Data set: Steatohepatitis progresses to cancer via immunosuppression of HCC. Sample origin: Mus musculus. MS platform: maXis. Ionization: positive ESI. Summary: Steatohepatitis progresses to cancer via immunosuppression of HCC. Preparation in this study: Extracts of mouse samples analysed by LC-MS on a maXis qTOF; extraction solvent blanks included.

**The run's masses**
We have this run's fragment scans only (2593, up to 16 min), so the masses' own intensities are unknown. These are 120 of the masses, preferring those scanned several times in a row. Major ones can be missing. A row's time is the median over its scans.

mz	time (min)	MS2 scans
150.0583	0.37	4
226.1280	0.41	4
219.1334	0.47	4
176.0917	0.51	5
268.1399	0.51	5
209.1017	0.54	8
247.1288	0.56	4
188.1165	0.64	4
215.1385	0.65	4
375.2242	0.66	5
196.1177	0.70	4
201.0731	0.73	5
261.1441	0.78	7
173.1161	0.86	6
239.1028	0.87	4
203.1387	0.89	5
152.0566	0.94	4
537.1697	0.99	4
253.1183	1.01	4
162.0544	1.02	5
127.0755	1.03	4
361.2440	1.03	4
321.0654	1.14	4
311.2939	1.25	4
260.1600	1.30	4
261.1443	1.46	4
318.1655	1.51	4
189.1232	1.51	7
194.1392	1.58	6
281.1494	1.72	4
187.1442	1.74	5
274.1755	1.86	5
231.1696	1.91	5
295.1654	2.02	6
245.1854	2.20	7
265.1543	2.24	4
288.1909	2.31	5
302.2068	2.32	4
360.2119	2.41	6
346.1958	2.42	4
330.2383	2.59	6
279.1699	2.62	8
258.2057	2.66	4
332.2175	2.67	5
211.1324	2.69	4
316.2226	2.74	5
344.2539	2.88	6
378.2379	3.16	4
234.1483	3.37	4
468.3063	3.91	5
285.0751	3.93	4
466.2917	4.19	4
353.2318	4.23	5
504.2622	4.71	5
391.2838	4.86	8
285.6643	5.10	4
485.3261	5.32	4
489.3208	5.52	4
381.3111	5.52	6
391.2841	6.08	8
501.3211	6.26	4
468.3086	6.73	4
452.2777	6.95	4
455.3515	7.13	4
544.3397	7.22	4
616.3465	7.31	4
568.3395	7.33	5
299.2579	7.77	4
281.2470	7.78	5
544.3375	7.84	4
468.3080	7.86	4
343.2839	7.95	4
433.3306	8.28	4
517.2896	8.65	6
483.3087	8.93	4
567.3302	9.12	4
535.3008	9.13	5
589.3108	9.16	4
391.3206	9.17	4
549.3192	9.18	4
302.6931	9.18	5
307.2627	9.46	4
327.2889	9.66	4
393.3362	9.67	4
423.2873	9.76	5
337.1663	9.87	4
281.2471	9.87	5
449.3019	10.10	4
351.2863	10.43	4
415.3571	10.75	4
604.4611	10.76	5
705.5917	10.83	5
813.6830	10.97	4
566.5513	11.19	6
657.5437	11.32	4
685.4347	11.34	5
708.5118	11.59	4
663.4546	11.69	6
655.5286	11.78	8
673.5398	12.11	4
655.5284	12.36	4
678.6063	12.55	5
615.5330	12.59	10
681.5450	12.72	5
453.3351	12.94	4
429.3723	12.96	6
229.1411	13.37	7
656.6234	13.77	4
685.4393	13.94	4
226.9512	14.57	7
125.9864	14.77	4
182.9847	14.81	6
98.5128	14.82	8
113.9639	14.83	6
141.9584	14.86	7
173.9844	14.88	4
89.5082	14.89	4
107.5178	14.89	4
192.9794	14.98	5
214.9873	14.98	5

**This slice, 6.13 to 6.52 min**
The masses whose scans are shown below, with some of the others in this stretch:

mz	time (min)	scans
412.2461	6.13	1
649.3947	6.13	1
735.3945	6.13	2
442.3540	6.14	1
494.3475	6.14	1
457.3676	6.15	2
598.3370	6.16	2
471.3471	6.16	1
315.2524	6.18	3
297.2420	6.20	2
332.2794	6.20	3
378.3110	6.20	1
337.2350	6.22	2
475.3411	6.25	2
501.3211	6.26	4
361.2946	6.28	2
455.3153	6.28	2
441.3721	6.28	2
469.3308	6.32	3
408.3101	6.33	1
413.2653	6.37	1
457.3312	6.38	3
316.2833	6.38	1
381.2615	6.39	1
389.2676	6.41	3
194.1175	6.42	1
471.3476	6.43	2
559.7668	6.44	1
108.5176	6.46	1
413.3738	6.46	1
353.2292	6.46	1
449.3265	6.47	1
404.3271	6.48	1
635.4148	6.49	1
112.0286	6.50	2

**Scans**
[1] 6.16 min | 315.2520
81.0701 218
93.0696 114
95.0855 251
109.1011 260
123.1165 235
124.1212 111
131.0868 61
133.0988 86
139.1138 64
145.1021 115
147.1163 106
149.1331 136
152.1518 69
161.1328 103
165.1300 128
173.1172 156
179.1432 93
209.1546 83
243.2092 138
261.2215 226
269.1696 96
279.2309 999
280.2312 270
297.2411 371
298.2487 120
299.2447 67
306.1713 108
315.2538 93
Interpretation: Composition C18H35O4+; not identified further. Confidence 1.00.
Annotated peaks:
  m/z 315.2538 C18H35O4+ (precursor)
  m/z 297.2411 C18H33O3+ (loss of H2O)
  m/z 279.2309 C18H31O2+ (loss of 2 H2O)
  m/z 261.2215 C18H29O+ (loss of 3 H2O)
  m/z 173.1172 C9H17O3+
  m/z 161.1328 C12H17+
  m/z 149.1331 C11H17+
  m/z 147.1163 C11H15+
  m/z 123.1165 C9H15+
  m/z 109.1011 C8H13+
  m/z 95.0855 C7H11+
  m/z 93.0696 C7H9+
  m/z 81.0701 C6H9+

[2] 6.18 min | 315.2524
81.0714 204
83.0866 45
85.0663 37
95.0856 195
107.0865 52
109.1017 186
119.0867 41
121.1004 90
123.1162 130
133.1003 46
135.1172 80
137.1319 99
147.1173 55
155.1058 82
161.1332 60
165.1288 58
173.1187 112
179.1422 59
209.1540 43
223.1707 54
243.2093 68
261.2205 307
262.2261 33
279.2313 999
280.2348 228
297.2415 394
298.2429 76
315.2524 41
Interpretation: Composition C18H35O4+; not identified further. Confidence 1.00.
Annotated peaks:
  m/z 315.2524 C18H35O4+ (precursor)
  m/z 297.2415 C18H33O3+ (loss of H2O)
  m/z 279.2313 C18H31O2+ (loss of 2 H2O)
  m/z 261.2205 C18H29O+ (loss of 3 H2O)
  m/z 161.1332 C12H17+
  m/z 155.1058 C9H15O2+
  m/z 147.1173 C11H15+
  m/z 137.1319 C10H17+
  m/z 135.1172 C10H15+
  m/z 133.1003 C10H13+
  m/z 123.1162 C9H15+
  m/z 121.1004 C9H13+
  m/z 109.1017 C8H13+
  m/z 95.0856 C7H11+

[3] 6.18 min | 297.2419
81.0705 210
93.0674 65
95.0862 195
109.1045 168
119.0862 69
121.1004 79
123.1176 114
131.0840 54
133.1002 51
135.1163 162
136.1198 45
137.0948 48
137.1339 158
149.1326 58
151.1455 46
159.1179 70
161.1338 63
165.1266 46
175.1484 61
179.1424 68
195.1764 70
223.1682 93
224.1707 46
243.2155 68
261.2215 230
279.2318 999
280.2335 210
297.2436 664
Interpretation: Composition C18H33O3+; not identified further. Possibly formed in the source. Confidence 1.00.
Annotated peaks:
  m/z 297.2436 C18H33O3+ (precursor)
  m/z 279.2318 C18H31O2+ (loss of H2O)
  m/z 261.2215 C18H29O+ (loss of 2 H2O)
  m/z 223.1682 C14H23O2+ (loss of C4H10O)
  m/z 179.1424 C12H19O+
  m/z 165.1266 C11H17O+
  m/z 149.1326 C11H17+
  m/z 135.1163 C10H15+
  m/z 133.1002 C10H13+
  m/z 123.1176 C9H15+
  m/z 121.1004 C9H13+
  m/z 119.0862 C9H11+
  m/z 95.0862 C7H11+
  m/z 81.0705 C6H9+

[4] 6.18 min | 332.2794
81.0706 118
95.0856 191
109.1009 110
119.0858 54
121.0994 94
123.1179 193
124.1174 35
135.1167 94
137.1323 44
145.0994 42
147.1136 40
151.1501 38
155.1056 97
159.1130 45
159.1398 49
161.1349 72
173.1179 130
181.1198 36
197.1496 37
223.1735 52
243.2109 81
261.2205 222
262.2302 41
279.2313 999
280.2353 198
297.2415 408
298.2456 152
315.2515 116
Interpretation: C18H38NO4+; most likely C18H34O4 as [M+NH4]+. No structure assigned. Confidence 0.96.
Annotated peaks:
  m/z 315.2515 C18H35O4+ (loss of NH3)
  m/z 297.2415 C18H33O3+ (loss of H2O + NH3)
  m/z 279.2313 C18H31O2+ (loss of 2 H2O + NH3)
  m/z 261.2205 C18H29O+
  m/z 243.2109 C18H27+
  m/z 173.1179 C9H17O3+
  m/z 155.1056 C9H15O2+
  m/z 137.1323 C10H17+
  m/z 135.1167 C10H15+
  m/z 119.0858 C9H11+
  m/z 109.1009 C8H13+
  m/z 95.0856 C7H11+
  m/z 81.0706 C6H9+

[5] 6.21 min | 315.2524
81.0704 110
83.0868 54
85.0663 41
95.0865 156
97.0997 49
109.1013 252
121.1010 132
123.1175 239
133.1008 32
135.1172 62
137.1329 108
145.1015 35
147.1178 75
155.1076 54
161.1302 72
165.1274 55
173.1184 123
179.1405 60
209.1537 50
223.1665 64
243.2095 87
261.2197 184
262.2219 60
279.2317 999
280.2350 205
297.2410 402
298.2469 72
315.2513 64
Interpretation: Appears at about the same time as scan 4, and together they fit one molecule, C18H34O4, as [M+NH4]+ there and [M+H]+ here. So this ion is probably C18H35O4+.
Annotated peaks:
  m/z 315.2513 C18H35O4+ (precursor)
  m/z 297.2410 C18H33O3+ (loss of H2O)
  m/z 279.2317 C18H31O2+ (loss of 2 H2O)
  m/z 243.2095 C18H27+
  m/z 165.1274 C11H17O+
  m/z 137.1329 C10H17+
  m/z 135.1172 C10H15+
  m/z 123.1175 C9H15+
  m/z 121.1010 C9H13+
  m/z 109.1013 C8H13+
  m/z 81.0704 C6H9+

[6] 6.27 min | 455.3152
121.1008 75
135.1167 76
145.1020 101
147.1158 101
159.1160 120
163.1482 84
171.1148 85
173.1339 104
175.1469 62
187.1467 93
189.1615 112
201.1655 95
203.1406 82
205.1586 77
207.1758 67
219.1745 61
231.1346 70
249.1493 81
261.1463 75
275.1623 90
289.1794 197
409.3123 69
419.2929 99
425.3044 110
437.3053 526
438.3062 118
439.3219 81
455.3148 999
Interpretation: Composition C29H43O4+; not identified further. Confidence 1.00.
Annotated peaks:
  m/z 455.3148 C29H43O4+ (precursor)
  m/z 437.3053 C29H41O3+ (loss of H2O)
  m/z 425.3044 C28H41O3+ (loss of CH2O)
  m/z 419.2929 C29H39O2+ (loss of 2 H2O)
  m/z 289.1794 C18H25O3+
  m/z 249.1493 C15H21O3+
  m/z 219.1745 C15H23O+
  m/z 205.1586 C14H21O+
  m/z 163.1482 C12H19+
  m/z 159.1160 C12H15+
  m/z 147.1158 C11H15+
  m/z 145.1020 C11H13+
  m/z 135.1167 C10H15+
  m/z 121.1008 C9H13+

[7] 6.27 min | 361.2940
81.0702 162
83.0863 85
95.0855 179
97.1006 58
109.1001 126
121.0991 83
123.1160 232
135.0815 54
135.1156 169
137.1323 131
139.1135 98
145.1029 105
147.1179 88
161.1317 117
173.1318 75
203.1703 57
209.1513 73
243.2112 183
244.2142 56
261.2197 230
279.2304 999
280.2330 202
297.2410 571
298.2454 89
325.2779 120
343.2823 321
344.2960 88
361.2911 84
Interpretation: C20H41O5+; most likely C20H40O5 as [M+H]+. No structure assigned. Confidence 0.93. Likely class: Fatty Acyls. A better scan would help confirm this.
Possible structures for C20H40O5 [M+H]+ (probability):
  12-ethoxy-9,13-dihydroxyoctadecanoic acid, CCCCCC(O)C(CCC(O)CCCCCCCC(=O)O)OCC: 0.12
  ethyl 9,10,18-trihydroxyoctadecanoate, CCOC(=O)CCCCCCCC(O)C(O)CCCCCCCCO: 0.10
  ethyl 9,10,12-trihydroxyoctadecanoate, CCCCCCC(O)CC(O)C(O)CCCCCCCC(=O)OCC: 0.05
  CCOC(CCCCCCCC(=O)O)C(O)CCCCCCCCO (in silico): 0.04
  other: 0.69
Annotated peaks:
  m/z 297.2410 C18H33O3+
  m/z 279.2304 C18H31O2+
  m/z 243.2112 C18H27+
  m/z 173.1318 C13H17+
  m/z 161.1317 C12H17+
  m/z 137.1323 C10H17+
  m/z 123.1160 C9H15+
  m/z 97.1006 C7H13+
  m/z 95.0855 C7H11+
  m/z 83.0863 C6H11+
  m/z 81.0702 C6H9+

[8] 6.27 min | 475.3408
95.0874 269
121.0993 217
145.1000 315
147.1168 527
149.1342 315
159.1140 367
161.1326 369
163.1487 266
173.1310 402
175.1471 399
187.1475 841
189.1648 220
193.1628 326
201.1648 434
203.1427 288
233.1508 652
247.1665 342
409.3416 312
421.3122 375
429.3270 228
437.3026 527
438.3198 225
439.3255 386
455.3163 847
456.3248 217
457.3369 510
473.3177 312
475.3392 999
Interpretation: Composition C29H47O5+; not identified further.

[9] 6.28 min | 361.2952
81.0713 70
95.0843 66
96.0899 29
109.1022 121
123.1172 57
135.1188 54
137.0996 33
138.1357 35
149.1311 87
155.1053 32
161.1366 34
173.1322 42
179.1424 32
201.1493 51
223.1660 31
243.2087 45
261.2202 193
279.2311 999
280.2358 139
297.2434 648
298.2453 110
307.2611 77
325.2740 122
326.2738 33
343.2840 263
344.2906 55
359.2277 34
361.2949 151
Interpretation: C20H41O5+; most likely C20H40O5 as [M+H]+. No structure assigned. Confidence 0.97.
Possible structures for C20H40O5 [M+H]+ (probability):
  12-ethoxy-9,13-dihydroxyoctadecanoic acid, CCCCCC(O)C(CCC(O)CCCCCCCC(=O)O)OCC: 0.13
  ethyl 9,10,18-trihydroxyoctadecanoate, CCOC(=O)CCCCCCCC(O)C(O)CCCCCCCCO: 0.11
  ethyl 9,10,12-trihydroxyoctadecanoate, CCCCCCC(O)CC(O)C(O)CCCCCCCC(=O)OCC: 0.05
  CCOC(CCCCCCCC(=O)O)C(O)CCCCCCCCO (in silico): 0.05
  other: 0.66
Annotated peaks:
  m/z 361.2949 C20H41O5+ (precursor)
  m/z 343.2840 C20H39O4+ (loss of H2O)
  m/z 325.2740 C20H37O3+ (loss of 2 H2O)
  m/z 297.2434 C18H33O3+
  m/z 279.2311 C18H31O2+
  m/z 261.2202 C18H29O+
  m/z 201.1493 C11H21O3+
  m/z 173.1322 C13H17+
  m/z 123.1172 C9H15+

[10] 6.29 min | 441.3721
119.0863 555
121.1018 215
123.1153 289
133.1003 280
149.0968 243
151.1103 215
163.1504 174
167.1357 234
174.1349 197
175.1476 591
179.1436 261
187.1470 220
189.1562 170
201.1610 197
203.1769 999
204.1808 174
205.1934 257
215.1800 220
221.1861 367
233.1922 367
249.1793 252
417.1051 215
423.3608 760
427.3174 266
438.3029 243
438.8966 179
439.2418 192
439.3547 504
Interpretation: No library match. No confident formula. Mass differences fit H2O to 423.3608. Fragments with one fitting formula: 121.1018 C9H13+.

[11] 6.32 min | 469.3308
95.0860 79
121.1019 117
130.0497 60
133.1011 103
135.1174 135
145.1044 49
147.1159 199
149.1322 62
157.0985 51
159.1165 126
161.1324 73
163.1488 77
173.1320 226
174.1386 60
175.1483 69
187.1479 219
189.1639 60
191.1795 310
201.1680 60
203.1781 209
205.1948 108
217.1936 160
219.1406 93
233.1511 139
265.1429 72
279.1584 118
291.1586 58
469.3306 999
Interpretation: Composition C30H45O4+; not identified further. Confidence 0.99.
Annotated peaks:
  m/z 469.3306 C30H45O4+ (precursor)
  m/z 291.1586 C17H23O4+
  m/z 279.1584 C16H23O4+
  m/z 265.1429 C15H21O4+
  m/z 205.1948 C15H25+
  m/z 191.1795 C14H23+
  m/z 189.1639 C14H21+
  m/z 187.1479 C14H19+
  m/z 175.1483 C13H19+
  m/z 173.1320 C13H17+
  m/z 163.1488 C12H19+
  m/z 161.1324 C12H17+
  m/z 159.1165 C12H15+
  m/z 149.1322 C11H17+
  m/z 147.1159 C11H15+
  m/z 135.1174 C10H15+
  m/z 133.1011 C10H13+
  m/z 121.1019 C9H13+
  m/z 95.0860 C7H11+

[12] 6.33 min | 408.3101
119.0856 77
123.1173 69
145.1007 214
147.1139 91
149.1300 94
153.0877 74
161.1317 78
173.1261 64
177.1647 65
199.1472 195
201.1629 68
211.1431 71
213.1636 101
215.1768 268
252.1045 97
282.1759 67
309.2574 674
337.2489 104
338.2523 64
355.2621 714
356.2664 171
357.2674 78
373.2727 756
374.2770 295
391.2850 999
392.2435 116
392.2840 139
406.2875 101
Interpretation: [M+NH4]+ of C24H38O4; best candidate, uncertain: 12-Ketolithocholic acid, CC(CCC(=O)O)C1CCC2C3CCC4CC(O)CCC4(C)C3CC(=O)C12C. Confidence 0.55.
Possible structures for C24H38O4 [M+NH4]+ (probability):
  12-Ketolithocholic acid, CC(CCC(=O)O)C1CCC2C3CCC4CC(O)CCC4(C)C3CC(=O)C12C: 0.55
  7beta-Hydroxy-12-oxo-5beta-cholan-24-oic Acid, CC(CCC(=O)O)C1CCC2C3C(O)CC4CCCCC4(C)C3CC(=O)C12C: 0.07
  3a,7k-chenodeoxy-cholic-acid, CC(CCC(=O)O)C1CCC2C3C(=O)CC4CC(O)CCC4(C)C3CCC12C: 0.06
  other: 0.32
Annotated peaks:
  m/z 391.2850 C24H39O4+ (loss of NH3)
  m/z 373.2727 C24H37O3+ (loss of H2O + NH3)
  m/z 355.2621 C24H35O2+ (loss of 2 H2O + NH3)
  m/z 309.2574 C23H33+
  m/z 213.1636 C16H21+
  m/z 201.1629 C15H21+
  m/z 199.1472 C15H19+
  m/z 161.1317 C12H17+
  m/z 145.1007 C11H13+
  m/z 123.1173 C9H15+
  m/z 119.0856 C9H11+

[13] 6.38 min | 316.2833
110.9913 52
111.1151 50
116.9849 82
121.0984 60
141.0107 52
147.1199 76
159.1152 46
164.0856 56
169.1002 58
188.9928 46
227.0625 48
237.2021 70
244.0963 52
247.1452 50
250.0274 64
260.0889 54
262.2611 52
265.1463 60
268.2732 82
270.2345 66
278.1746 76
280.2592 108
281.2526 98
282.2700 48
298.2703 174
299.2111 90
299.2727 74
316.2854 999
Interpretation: Composition C18H38NO3+; not identified further. A better scan would help confirm this.

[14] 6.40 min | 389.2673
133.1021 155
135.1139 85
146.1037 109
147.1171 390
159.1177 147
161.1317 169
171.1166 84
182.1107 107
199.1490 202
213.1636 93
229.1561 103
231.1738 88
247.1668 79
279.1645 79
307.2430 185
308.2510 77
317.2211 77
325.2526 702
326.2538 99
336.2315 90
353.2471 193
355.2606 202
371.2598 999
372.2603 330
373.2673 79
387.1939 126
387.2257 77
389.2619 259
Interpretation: Composition C24H37O4+; not identified further. A better scan would help confirm this.

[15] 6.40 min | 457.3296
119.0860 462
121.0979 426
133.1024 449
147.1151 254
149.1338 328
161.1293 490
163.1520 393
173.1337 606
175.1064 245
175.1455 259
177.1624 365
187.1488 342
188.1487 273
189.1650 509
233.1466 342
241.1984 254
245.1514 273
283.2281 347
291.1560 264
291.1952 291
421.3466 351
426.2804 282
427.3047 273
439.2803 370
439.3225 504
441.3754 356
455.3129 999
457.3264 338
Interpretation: Tentative composition C29H45O4+. A better scan would help confirm this.

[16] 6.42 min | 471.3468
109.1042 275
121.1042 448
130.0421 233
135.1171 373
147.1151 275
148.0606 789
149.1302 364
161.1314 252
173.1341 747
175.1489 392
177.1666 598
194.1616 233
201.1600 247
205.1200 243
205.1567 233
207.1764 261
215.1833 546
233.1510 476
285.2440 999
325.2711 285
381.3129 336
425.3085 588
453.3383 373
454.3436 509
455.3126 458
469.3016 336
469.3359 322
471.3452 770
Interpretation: Composition C30H47O4+; not identified further.

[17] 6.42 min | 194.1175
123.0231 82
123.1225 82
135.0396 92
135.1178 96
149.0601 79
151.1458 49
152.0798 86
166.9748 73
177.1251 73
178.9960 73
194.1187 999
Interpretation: Tentative composition C11H16NO2+.

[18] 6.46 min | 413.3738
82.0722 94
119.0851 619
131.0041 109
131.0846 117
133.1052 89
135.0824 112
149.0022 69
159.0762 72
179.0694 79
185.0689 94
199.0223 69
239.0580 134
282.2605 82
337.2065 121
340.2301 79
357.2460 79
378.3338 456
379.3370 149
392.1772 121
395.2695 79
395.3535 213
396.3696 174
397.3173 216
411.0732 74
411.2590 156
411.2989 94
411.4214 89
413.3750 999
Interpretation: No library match. No confident formula. Fragments with one fitting formula: 159.0762 C6H11N2O3+, 119.0851 C9H11+.

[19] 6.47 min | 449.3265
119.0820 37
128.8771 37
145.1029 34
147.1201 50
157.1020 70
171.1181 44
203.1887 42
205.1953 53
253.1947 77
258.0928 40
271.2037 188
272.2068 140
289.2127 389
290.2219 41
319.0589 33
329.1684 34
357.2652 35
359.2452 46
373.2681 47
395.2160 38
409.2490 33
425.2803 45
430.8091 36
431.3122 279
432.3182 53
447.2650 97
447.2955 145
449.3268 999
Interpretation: Tentative composition C27H45O5+.

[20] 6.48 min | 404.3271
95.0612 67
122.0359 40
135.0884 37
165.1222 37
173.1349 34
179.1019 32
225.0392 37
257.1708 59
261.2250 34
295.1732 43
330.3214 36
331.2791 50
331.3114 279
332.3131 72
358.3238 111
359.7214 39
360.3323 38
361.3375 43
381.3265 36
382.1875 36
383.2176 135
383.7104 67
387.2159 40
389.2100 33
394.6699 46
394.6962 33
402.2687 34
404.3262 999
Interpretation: Composition C24H42N3O2+; not identified further. A better scan would help confirm this.

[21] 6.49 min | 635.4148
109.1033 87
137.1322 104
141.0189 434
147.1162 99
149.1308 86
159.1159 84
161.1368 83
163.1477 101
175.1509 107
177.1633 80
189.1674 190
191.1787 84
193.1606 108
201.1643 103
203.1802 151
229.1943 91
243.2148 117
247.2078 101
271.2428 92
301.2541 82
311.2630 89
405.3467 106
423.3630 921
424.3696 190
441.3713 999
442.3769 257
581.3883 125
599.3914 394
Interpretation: C36H59O9+; most likely C36H58O9 as [M+H]+. No structure assigned. Confidence 0.73.
Annotated peaks:
  m/z 599.3914 C36H55O7+ (loss of 2 H2O)
  m/z 441.3713 C30H49O2+
  m/z 424.3696 C30H48O+•
  m/z 423.3630 C30H47O+
  m/z 271.2428 C20H31+
  m/z 229.1943 C17H25+
  m/z 203.1802 C15H23+
  m/z 201.1643 C15H21+
  m/z 191.1787 C14H23+
  m/z 177.1633 C13H21+
  m/z 163.1477 C12H19+
  m/z 159.1159 C12H15+
  m/z 147.1162 C11H15+
  m/z 141.0189 C6H5O4+
  m/z 137.1322 C10H17+

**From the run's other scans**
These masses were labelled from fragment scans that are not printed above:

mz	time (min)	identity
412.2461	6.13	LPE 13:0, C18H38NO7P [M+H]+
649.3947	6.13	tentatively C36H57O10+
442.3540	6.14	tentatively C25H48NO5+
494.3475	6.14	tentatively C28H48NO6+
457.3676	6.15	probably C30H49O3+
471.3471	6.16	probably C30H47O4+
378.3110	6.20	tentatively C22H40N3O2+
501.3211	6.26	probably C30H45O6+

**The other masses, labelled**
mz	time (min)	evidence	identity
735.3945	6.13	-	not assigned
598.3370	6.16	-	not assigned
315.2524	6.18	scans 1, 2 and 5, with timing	probably [M+H]+ of the molecule that gives 332.2794 (C18H34O4)
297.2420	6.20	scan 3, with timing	probably [M+H-H2O]+ of the molecule that gives 332.2794 (C18H34O4)
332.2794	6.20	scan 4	probably C18H34O4 [M+NH4]+
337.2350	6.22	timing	probably [M+Na]+ of the molecule that gives 332.2794 (C18H34O4)
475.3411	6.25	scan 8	probably C29H47O5+
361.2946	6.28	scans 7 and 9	probably C20H40O5 [M+H]+
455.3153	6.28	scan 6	C29H43O4+
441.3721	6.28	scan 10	not assigned
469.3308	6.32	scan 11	C30H45O4+
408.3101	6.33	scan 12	tentatively 12-Ketolithocholic acid, C24H38O4 [M+NH4]+
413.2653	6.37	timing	probably [M+Na]+ of the molecule that gives 408.3101 (tentatively 12-Ketolithocholic acid)
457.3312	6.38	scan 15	tentatively C29H45O4+
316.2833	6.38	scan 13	probably C18H38NO3+
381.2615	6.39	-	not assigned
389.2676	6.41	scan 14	probably C24H37O4+
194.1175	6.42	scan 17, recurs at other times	tentatively C11H16NO2+ (perhaps background, or a peak's tail)
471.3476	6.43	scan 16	probably C30H47O4+
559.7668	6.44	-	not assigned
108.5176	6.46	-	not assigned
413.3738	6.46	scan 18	not assigned
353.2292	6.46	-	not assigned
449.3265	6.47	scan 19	tentatively C27H45O5+
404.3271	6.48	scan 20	probably C24H42N3O2+
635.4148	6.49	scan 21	probably C36H58O9 [M+H]+
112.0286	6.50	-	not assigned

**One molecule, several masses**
- At 6.20 min, 4 masses probably come from one molecule, C18H34O4: 332.2794 [M+NH4]+, 315.2524 [M+H]+, 337.2350 [M+Na]+ and 297.2420 [M+H-H2O]+.
- At 6.33 min, 2 masses probably come from one molecule, tentatively 12-Ketolithocholic acid (C24H38O4): 408.3101 [M+NH4]+ and 413.2653 [M+Na]+.